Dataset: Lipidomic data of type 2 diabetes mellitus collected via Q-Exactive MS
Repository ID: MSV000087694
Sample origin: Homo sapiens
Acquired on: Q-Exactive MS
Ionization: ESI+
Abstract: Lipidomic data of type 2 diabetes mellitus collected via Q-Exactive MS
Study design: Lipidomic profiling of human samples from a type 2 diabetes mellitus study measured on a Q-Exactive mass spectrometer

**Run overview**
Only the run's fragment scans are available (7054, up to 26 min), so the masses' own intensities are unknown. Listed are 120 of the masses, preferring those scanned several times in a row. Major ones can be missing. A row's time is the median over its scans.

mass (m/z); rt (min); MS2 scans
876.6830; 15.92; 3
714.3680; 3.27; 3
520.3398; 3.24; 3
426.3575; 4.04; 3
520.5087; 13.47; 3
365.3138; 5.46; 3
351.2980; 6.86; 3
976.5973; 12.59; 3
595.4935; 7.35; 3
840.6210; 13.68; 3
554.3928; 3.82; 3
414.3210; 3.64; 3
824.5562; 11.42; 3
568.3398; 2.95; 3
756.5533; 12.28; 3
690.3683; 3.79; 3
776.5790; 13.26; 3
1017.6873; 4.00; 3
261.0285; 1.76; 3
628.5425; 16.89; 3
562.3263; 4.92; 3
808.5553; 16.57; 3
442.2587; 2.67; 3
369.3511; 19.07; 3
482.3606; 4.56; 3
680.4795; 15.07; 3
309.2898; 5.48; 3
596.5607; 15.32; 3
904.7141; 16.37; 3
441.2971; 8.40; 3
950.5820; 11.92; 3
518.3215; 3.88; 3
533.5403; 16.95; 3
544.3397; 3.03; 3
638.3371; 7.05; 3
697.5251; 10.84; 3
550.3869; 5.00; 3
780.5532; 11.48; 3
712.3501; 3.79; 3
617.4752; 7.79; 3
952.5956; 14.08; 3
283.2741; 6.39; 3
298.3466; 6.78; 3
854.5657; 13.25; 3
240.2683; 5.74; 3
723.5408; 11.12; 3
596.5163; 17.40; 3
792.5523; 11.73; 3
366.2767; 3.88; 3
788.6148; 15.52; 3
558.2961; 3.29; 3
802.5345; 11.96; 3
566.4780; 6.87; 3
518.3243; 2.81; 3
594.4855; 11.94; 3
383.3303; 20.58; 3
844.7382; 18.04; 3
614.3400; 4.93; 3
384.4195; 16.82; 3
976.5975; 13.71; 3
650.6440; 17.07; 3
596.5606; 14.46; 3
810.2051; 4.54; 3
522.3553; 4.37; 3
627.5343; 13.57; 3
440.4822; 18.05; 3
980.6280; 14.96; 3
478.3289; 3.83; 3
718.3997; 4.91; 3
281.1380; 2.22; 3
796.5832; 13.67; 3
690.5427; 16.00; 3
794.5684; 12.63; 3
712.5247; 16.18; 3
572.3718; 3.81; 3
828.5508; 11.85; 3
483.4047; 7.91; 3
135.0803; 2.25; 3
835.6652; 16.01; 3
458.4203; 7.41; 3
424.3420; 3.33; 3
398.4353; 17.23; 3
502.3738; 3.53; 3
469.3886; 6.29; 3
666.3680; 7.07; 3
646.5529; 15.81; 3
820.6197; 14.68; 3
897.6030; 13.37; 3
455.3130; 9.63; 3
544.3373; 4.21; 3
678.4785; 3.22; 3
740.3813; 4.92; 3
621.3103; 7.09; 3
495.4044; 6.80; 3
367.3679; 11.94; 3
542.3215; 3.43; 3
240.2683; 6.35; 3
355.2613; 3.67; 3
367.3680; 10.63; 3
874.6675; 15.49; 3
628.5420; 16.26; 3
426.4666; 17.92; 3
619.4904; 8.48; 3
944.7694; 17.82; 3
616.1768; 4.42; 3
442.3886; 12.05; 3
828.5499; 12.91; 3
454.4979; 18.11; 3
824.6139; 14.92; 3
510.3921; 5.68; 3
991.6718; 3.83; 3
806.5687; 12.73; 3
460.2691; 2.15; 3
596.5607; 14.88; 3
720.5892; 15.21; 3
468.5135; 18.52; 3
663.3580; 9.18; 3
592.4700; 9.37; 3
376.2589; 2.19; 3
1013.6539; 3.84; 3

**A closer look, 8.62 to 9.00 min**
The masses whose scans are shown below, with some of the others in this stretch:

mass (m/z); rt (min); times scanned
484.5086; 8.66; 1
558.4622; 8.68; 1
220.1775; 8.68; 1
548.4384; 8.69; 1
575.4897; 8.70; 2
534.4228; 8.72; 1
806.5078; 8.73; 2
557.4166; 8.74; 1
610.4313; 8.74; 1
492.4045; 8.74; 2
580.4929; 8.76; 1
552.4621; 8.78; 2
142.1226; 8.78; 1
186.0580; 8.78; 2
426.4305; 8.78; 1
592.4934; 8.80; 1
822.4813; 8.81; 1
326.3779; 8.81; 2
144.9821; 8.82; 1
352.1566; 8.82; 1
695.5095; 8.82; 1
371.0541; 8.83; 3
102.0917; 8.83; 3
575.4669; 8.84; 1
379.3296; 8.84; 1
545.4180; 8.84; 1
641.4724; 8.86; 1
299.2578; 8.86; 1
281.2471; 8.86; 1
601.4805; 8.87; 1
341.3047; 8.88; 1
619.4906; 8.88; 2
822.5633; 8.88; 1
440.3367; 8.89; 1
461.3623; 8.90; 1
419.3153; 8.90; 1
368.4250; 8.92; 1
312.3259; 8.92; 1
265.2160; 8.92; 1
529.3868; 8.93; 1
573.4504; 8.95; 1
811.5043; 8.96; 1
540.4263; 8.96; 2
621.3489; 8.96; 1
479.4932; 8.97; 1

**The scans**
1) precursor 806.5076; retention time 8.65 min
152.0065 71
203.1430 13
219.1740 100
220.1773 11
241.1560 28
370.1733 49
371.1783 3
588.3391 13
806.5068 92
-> [M+Na]+ of C48H69N3O6; best candidate, uncertain: Irganox 3114, CC(C)(C)c1cc(Cn2c(=O)n(Cc3cc(C(C)(C)C)c(O)c(C(C)(C)C)c3)c(=O)n(Cc3cc(C(C)(C)C)c(O)c(C(C)(C)C)c3)c2=O)cc(C(C)(C)C)c1O. (p = 0.69).
Fragment ions:
- 806.5068 C48H69N3NaO6+ (precursor)
- 370.1733 C29H22+•
- 219.1740 C15H23O+
- 203.1430 C14H19O+
- 152.0065 C3H3N3NaO3+
Chance of each structure for C48H69N3O6 [M+Na]+:
- 0.69 Irganox 3114, CC(C)(C)c1cc(Cn2c(=O)n(Cc3cc(C(C)(C)C)c(O)c(C(C)(C)C)c3)c(=O)n(Cc3cc(C(C)(C)C)c(O)c(C(C)(C)C)c3)c2=O)cc(C(C)(C)C)c1O
- 0.31 something else

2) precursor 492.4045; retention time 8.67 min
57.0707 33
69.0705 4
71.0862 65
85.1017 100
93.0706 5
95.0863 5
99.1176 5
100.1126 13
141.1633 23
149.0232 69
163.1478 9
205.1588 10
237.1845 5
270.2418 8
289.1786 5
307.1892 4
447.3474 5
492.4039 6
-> Tentatively Diundecyl phthalate, CCCCCCCCCCCOC(=O)c1ccccc1C(=O)OCCCCCCCCCCC or a related isomer (C30H50O4, [M+NH4]+). (p = 0.58).
Fragment ions:
- 492.4039 C30H54NO4+ (precursor)
- 447.3474 C28H47O4+
- 205.1588 C14H21O+
- 163.1478 C12H19+
- 149.0232 C8H5O3+
- 141.1633 C10H21+
- 99.1176 C7H15+
- 95.0863 C7H11+
- 93.0706 C7H9+
- 85.1017 C6H13+
- 71.0862 C5H11+
- 57.0707 C4H9+
Chance of each structure for C30H50O4 [M+NH4]+:
- 0.09 Diundecyl phthalate, CCCCCCCCCCCOC(=O)c1ccccc1C(=O)OCCCCCCCCCCC
- 0.04 1-O-decyl 2-O-dodecyl benzene-1,2-dicarboxylate, CCCCCCCCCCCCOC(=O)c1ccccc1C(=O)OCCCCCCCCCC
- 0.03 bis(9-methyldecyl) benzene-1,2-dicarboxylate, CC(C)CCCCCCCCOC(=O)c1ccccc1C(=O)OCCCCCCCCC(C)C
- 0.84 something else

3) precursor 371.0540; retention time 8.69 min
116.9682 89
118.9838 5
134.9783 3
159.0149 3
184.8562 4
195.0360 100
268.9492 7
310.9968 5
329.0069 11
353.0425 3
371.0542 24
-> Likely metal adduct ion. (p = 0.78)

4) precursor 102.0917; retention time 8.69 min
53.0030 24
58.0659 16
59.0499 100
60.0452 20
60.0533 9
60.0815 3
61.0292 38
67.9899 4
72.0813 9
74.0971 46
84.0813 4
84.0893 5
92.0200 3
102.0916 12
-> Best ion formula, uncertain: C5H12NO+. (p = 0.90).
Fragment ions:
- 102.0916 C5H12NO+ (precursor)
- 74.0971 C4H12N+
- 72.0813 C4H10N+
- 60.0452 C2H6NO+
- 59.0499 C3H7O+
- 58.0659 C3H8N+

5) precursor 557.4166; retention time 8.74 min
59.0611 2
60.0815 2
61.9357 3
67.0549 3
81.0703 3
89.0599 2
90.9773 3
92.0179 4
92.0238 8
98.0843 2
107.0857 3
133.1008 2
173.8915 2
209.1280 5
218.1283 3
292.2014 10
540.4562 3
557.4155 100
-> Low-mass fragments fit 107.0857 C8H11+, 89.0599 C4H9O2+, 81.0703 C6H9+, 67.0549 C5H7+, 60.0815 C3H10N+, 59.0611 C2H7N2+. Commonly read as 89.0599 (polyethylene glycol unit), though other structures fit. Formula: undetermined. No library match.

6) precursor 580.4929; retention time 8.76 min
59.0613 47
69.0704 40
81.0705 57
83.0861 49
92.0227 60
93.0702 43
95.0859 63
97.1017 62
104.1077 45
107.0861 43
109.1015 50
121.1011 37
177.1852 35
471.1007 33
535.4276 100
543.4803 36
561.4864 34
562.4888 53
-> Best ion formula, uncertain: C35H66NO5+. (p = 0.74).
Fragment ions:
- 121.1011 C9H13+
- 109.1015 C8H13+
- 107.0861 C8H11+
- 97.1017 C7H13+
- 95.0859 C7H11+
- 93.0702 C7H9+
- 83.0861 C6H11+
- 81.0705 C6H9+
- 69.0704 C5H9+

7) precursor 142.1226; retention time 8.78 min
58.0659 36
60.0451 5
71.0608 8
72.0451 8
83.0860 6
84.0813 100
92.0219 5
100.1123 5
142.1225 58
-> Ion C8H16NO+, likely [M+H]+ of C8H15NO; structure open. (p = 0.72).
Fragment ions:
- 142.1225 C8H16NO+ (precursor)
- 100.1123 C6H14N+
- 84.0813 C5H10N+
- 83.0860 C6H11+
- 72.0451 C3H6NO+
- 60.0451 C2H6NO+
- 58.0659 C3H8N+

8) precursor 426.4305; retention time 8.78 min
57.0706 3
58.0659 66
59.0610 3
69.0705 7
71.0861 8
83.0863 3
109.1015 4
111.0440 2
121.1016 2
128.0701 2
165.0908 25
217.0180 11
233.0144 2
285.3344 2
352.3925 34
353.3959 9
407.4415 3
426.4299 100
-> Best ion formula, uncertain: C27H56NO2+. (p = 0.81).
Fragment ions:
- 426.4299 C27H56NO2+ (precursor)
- 109.1015 C8H13+
- 83.0863 C6H11+
- 71.0861 C5H11+
- 69.0705 C5H9+
- 58.0659 C3H8N+
- 57.0706 C4H9+

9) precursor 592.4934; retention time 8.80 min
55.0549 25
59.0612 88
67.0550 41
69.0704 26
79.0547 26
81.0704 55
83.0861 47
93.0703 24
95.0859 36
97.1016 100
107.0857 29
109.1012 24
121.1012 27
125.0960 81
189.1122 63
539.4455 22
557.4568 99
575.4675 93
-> Best ion formula, uncertain: C36H66NO5+. (p = 0.77).
Fragment ions:
- 575.4675 C36H63O5+
- 557.4568 C36H61O4+
- 539.4455 C36H59O3+
- 189.1122 C9H17O4+
- 125.0960 C8H13O+
- 121.1012 C9H13+
- 109.1012 C8H13+
- 107.0857 C8H11+
- 97.1016 C7H13+
- 95.0859 C7H11+
- 93.0703 C7H9+
- 83.0861 C6H11+
- 81.0704 C6H9+
- 79.0547 C6H7+
- 69.0704 C5H9+
- 67.0550 C5H7+
- 55.0549 C4H7+

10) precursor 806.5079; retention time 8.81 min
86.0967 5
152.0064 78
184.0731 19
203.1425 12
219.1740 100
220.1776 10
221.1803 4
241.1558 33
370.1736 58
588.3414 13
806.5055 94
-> [M+Na]+ of C48H69N3O6; best candidate, uncertain: Irganox 3114, CC(C)(C)c1cc(Cn2c(=O)n(Cc3cc(C(C)(C)C)c(O)c(C(C)(C)C)c3)c(=O)n(Cc3cc(C(C)(C)C)c(O)c(C(C)(C)C)c3)c2=O)cc(C(C)(C)C)c1O. (p = 0.69).
Fragment ions:
- 806.5055 C48H69N3NaO6+ (precursor)
- 588.3414 C33H47N3NaO5+
- 370.1736 C18H25N3NaO4+
- 241.1558 C12H21N2O3+
- 219.1740 C15H23O+
- 203.1425 C12H17N3+•
- 152.0064 C3H3N3NaO3+
- 86.0967 C5H12N+
Chance of each structure for C48H69N3O6 [M+Na]+:
- 0.69 Irganox 3114, CC(C)(C)c1cc(Cn2c(=O)n(Cc3cc(C(C)(C)C)c(O)c(C(C)(C)C)c3)c(=O)n(Cc3cc(C(C)(C)C)c(O)c(C(C)(C)C)c3)c2=O)cc(C(C)(C)C)c1O
- 0.31 something else

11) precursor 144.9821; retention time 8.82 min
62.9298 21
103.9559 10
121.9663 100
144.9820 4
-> Likely inorganic or metal-containing ion. (p = 0.80)

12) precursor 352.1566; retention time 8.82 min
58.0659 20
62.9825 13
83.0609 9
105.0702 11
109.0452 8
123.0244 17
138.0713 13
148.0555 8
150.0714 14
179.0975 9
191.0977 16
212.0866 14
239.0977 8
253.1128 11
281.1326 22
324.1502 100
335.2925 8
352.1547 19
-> Low-mass fragments fit 105.0702 C8H9+, 83.0609 C4H7N2+. Formula: undetermined. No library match.

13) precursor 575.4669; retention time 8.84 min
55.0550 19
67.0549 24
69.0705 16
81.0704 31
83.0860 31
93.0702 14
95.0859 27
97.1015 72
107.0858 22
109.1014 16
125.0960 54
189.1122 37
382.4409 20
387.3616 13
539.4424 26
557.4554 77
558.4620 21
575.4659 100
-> Ion C36H63O5+, likely [M+H]+ of C36H62O5; structure open. (p = 0.85).
Fragment ions:
- 575.4659 C36H63O5+ (precursor)
- 189.1122 C9H17O4+
- 125.0960 C8H13O+
- 109.1014 C8H13+
- 107.0858 C8H11+
- 97.1015 C7H13+
- 95.0859 C7H11+
- 93.0702 C7H9+
- 83.0860 C6H11+
- 81.0704 C6H9+
- 69.0705 C5H9+
- 67.0549 C5H7+
- 55.0550 C4H7+

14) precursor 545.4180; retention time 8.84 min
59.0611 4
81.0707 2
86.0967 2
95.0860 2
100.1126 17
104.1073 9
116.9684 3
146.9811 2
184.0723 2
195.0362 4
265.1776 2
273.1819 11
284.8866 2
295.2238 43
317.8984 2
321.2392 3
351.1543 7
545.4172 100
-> Low-mass fragments fit 104.1073 C5H14NO+, 100.1126 C6H14N+, 81.0707 C6H9+, 59.0611 C2H7N2+. Commonly read as 104.1073 (choline), though other structures fit. Formula: undetermined. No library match.

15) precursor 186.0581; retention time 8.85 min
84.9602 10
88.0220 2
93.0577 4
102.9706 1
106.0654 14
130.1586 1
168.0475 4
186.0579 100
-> Best ion formula, uncertain: C8H12NO2S+. (p = 0.62).
Fragment ions:
- 186.0579 C8H12NO2S+ (precursor)
- 168.0475 C8H10NOS+
- 106.0654 C7H8N+
- 93.0577 C6H7N+•
- 88.0220 C3H6NS+

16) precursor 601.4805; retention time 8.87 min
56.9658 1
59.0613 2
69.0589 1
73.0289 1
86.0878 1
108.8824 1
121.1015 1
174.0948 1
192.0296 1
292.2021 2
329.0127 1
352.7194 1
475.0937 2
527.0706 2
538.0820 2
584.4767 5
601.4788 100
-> Low-mass fragments fit 121.1015 C9H13+, 73.0289 C3H5O2+. Formula: undetermined. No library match.

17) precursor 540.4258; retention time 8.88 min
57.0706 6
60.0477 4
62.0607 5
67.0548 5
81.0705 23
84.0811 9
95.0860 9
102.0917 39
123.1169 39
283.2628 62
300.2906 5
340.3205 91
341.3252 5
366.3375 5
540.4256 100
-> Ion C31H58NO6+, likely [M+H]+ of C31H57NO6; structure open.

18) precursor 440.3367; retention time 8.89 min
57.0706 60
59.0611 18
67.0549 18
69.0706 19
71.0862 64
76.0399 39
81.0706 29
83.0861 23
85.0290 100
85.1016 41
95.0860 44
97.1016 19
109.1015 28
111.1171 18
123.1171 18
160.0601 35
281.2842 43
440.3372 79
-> Best ion formula, uncertain: C25H46NO5+. (p = 0.59).
Fragment ions:
- 440.3372 C25H46NO5+ (precursor)
- 281.2842 C19H37O+
- 160.0601 C6H10NO4+
- 123.1171 C9H15+
- 111.1171 C8H15+
- 109.1015 C8H13+
- 97.1016 C7H13+
- 95.0860 C7H11+
- 85.1016 C6H13+
- 85.0290 C4H5O2+
- 83.0861 C6H11+
- 81.0706 C6H9+
- 76.0399 C2H6NO2+
- 71.0862 C5H11+
- 69.0706 C5H9+
- 67.0549 C5H7+
- 57.0706 C4H9+

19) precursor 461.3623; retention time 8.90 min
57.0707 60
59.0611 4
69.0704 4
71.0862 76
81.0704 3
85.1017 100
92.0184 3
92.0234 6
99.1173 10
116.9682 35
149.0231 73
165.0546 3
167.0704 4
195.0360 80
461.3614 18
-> Tentatively CC(C)CCCCCCCCOC(=O)c1ccccc1C(=O)OCCCCCCCC(C)C or a related isomer (C29H48O4, [M+H]+). (p = 0.51).
Fragment ions:
- 461.3614 C29H49O4+ (precursor)
- 167.0704 C9H11O3+
- 149.0231 C8H5O3+
- 99.1173 C7H15+
- 85.1017 C6H13+
- 71.0862 C5H11+
- 57.0707 C4H9+
Chance of each structure for C29H48O4 [M+H]+:
- 0.15 CC(C)CCCCCCCCOC(=O)c1ccccc1C(=O)OCCCCCCCC(C)C
- 0.08 1-O-decyl 2-O-undecyl benzene-1,2-dicarboxylate, CCCCCCCCCCCOC(=O)c1ccccc1C(=O)OCCCCCCCCCC
- 0.05 CC(C)CCCCCCCCCCOC(=O)c1ccccc1C(=O)OCCCCCC(C)C
- 0.04 1-O-decyl 2-O-(9-methyldecyl) benzene-1,2-dicarboxylate, CCCCCCCCCCOC(=O)c1ccccc1C(=O)OCCCCCCCCC(C)C
- 0.03 2-O-(8-methylnonyl) 1-O-undecyl benzene-1,2-dicarboxylate, CCCCCCCCCCCOC(=O)c1ccccc1C(=O)OCCCCCCCC(C)C
- 0.65 something else

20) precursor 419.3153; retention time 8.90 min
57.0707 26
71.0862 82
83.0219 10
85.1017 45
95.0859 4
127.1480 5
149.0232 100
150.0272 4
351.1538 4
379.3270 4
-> Ion C26H43O4+, likely [M+H]+ of C26H42O4; structure open. (p = 0.97).
Fragment ions:
- 149.0232 C8H5O3+
- 127.1480 C9H19+
- 95.0859 C7H11+
- 85.1017 C6H13+
- 71.0862 C5H11+
- 57.0707 C4H9+

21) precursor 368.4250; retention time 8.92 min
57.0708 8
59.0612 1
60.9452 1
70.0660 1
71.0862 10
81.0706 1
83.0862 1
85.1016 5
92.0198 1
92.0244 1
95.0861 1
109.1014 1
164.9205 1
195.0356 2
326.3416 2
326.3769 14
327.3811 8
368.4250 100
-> The ion is C25H54N+.

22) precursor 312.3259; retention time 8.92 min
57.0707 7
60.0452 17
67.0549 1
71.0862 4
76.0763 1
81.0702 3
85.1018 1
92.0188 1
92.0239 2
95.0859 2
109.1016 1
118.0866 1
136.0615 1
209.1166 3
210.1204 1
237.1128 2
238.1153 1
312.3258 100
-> Tentatively N-octadecylacetamide, CCCCCCCCCCCCCCCCCCNC(C)=O or a related isomer (C20H41NO, [M+H]+). (p = 0.63).
Fragment ions:
- 312.3258 C20H42NO+ (precursor)
- 109.1016 C8H13+
- 95.0859 C7H11+
- 85.1018 C6H13+
- 81.0702 C6H9+
- 76.0763 C3H10NO+
- 71.0862 C5H11+
- 67.0549 C5H7+
- 60.0452 C2H6NO+
- 57.0707 C4H9+

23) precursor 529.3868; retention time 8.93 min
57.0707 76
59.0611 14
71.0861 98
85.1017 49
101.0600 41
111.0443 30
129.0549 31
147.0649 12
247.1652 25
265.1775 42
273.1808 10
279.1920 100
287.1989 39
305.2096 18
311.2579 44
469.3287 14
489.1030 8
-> Low-mass fragments fit 129.0549 C6H9O3+, 111.0443 C6H7O2+, 101.0600 C5H9O2+, 85.1017 C6H13+, 71.0861 C5H11+, 59.0611 C2H7N2+. Formula: undetermined. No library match.

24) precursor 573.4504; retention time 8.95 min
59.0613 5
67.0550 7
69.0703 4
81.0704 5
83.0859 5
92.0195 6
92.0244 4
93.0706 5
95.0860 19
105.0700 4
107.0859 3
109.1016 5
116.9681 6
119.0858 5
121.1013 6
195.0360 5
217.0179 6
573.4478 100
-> Low-mass fragments fit 121.1013 C9H13+, 119.0858 C9H11+, 109.1016 C8H13+, 107.0859 C8H11+, 105.0700 C8H9+, 95.0860 C7H11+, 93.0706 C7H9+, 92.0244 C4H2N3+, 83.0859 C6H11+, 81.0704 C6H9+, 69.0703 C5H9+, 67.0550 C5H7+. Formula: undetermined. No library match.

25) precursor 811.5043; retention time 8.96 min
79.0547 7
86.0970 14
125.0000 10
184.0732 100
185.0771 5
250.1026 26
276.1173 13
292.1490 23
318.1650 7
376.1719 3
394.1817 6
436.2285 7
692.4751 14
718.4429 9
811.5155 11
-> Low-mass fragments fit 86.0970 C5H12N+, 79.0547 C6H7+. Formula: undetermined. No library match.

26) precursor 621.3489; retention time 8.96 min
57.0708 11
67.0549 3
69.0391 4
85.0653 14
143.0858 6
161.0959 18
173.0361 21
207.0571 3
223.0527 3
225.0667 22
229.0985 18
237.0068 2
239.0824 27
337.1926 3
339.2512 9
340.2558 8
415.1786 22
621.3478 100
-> Low-mass fragments fit 143.0858 C11H11+, 85.0653 C5H9O+, 67.0549 C5H7+. Formula: undetermined. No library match.

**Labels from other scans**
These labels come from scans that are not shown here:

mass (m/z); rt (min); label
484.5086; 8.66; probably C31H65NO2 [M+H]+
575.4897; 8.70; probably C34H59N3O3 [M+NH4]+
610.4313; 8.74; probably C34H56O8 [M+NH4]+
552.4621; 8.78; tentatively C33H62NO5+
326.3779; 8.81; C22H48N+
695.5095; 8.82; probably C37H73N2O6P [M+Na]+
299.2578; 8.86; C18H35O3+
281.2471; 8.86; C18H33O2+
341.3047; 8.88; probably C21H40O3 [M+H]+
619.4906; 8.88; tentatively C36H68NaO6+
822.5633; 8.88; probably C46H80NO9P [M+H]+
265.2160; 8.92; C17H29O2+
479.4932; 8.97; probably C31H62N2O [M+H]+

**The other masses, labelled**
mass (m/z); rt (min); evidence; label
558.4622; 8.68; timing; probably [M+H]+ of the molecule that gives 575.4897 (C34H59N3O3)
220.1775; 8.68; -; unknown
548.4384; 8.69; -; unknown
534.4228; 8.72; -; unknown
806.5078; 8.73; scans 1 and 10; tentatively Irganox 3114, C48H69N3O6 [M+Na]+, usually a lab contaminant
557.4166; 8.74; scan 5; unknown
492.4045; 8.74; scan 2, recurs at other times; tentatively Diundecyl phthalate or an isomer, C30H50O4 [M+NH4]+, usually a lab contaminant (perhaps background, or a peak's tail)
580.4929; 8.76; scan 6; tentatively C35H66NO5+
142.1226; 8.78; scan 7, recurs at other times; probably C8H15NO [M+H]+ (perhaps background, or a peak's tail)
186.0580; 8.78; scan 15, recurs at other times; tentatively C8H12NO2S+ (perhaps background, or a peak's tail)
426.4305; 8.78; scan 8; tentatively C27H56NO2+
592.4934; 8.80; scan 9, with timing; probably [M+NH4]+ of the molecule that gives 575.4669 (C36H62O5)
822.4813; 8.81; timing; probably [M+K]+ of the molecule that gives 806.5078 (tentatively Irganox 3114), usually a lab contaminant
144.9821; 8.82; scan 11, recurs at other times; probably an inorganic or metal-containing ion (perhaps background, or a peak's tail)
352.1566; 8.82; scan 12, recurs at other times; unknown (perhaps background, or a peak's tail)
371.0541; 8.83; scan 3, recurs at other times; probably a metal adduct ion (perhaps background, or a peak's tail)
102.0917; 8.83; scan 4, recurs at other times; tentatively C5H12NO+ (perhaps background, or a peak's tail)
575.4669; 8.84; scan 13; probably C36H62O5 [M+H]+
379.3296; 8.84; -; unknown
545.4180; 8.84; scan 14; unknown
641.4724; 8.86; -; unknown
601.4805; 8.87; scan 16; unknown
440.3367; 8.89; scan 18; tentatively C25H46NO5+
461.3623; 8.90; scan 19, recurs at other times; tentatively CC(C)CCCCCCCCOC(=O)c1ccccc1C(=O)OCCCCCCCC(C)C or an isomer, C29H48O4 [M+H]+, usually a lab contaminant (perhaps background, or a peak's tail)
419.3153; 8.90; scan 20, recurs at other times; probably C26H42O4 [M+H]+ (perhaps background, or a peak's tail)
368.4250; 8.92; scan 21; probably C25H54N+
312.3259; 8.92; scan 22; tentatively N-octadecylacetamide or an isomer, C20H41NO [M+H]+
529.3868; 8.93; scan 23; unknown
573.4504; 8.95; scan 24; unknown
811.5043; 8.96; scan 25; unknown
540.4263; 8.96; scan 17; probably C31H57NO6 [M+H]+
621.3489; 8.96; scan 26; unknown

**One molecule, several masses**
- At 8.70 min, 2 masses probably come from one molecule, C34H59N3O3: 575.4897 [M+NH4]+ and 558.4622 [M+H]+.
- At 8.73 min, 2 masses probably come from one molecule, tentatively Irganox 3114 (C48H69N3O6), usually a lab contaminant: 806.5078 [M+Na]+ and 822.4813 [M+K]+.
- At 8.84 min, 2 masses probably come from one molecule, C36H62O5: 575.4669 [M+H]+ and 592.4934 [M+NH4]+.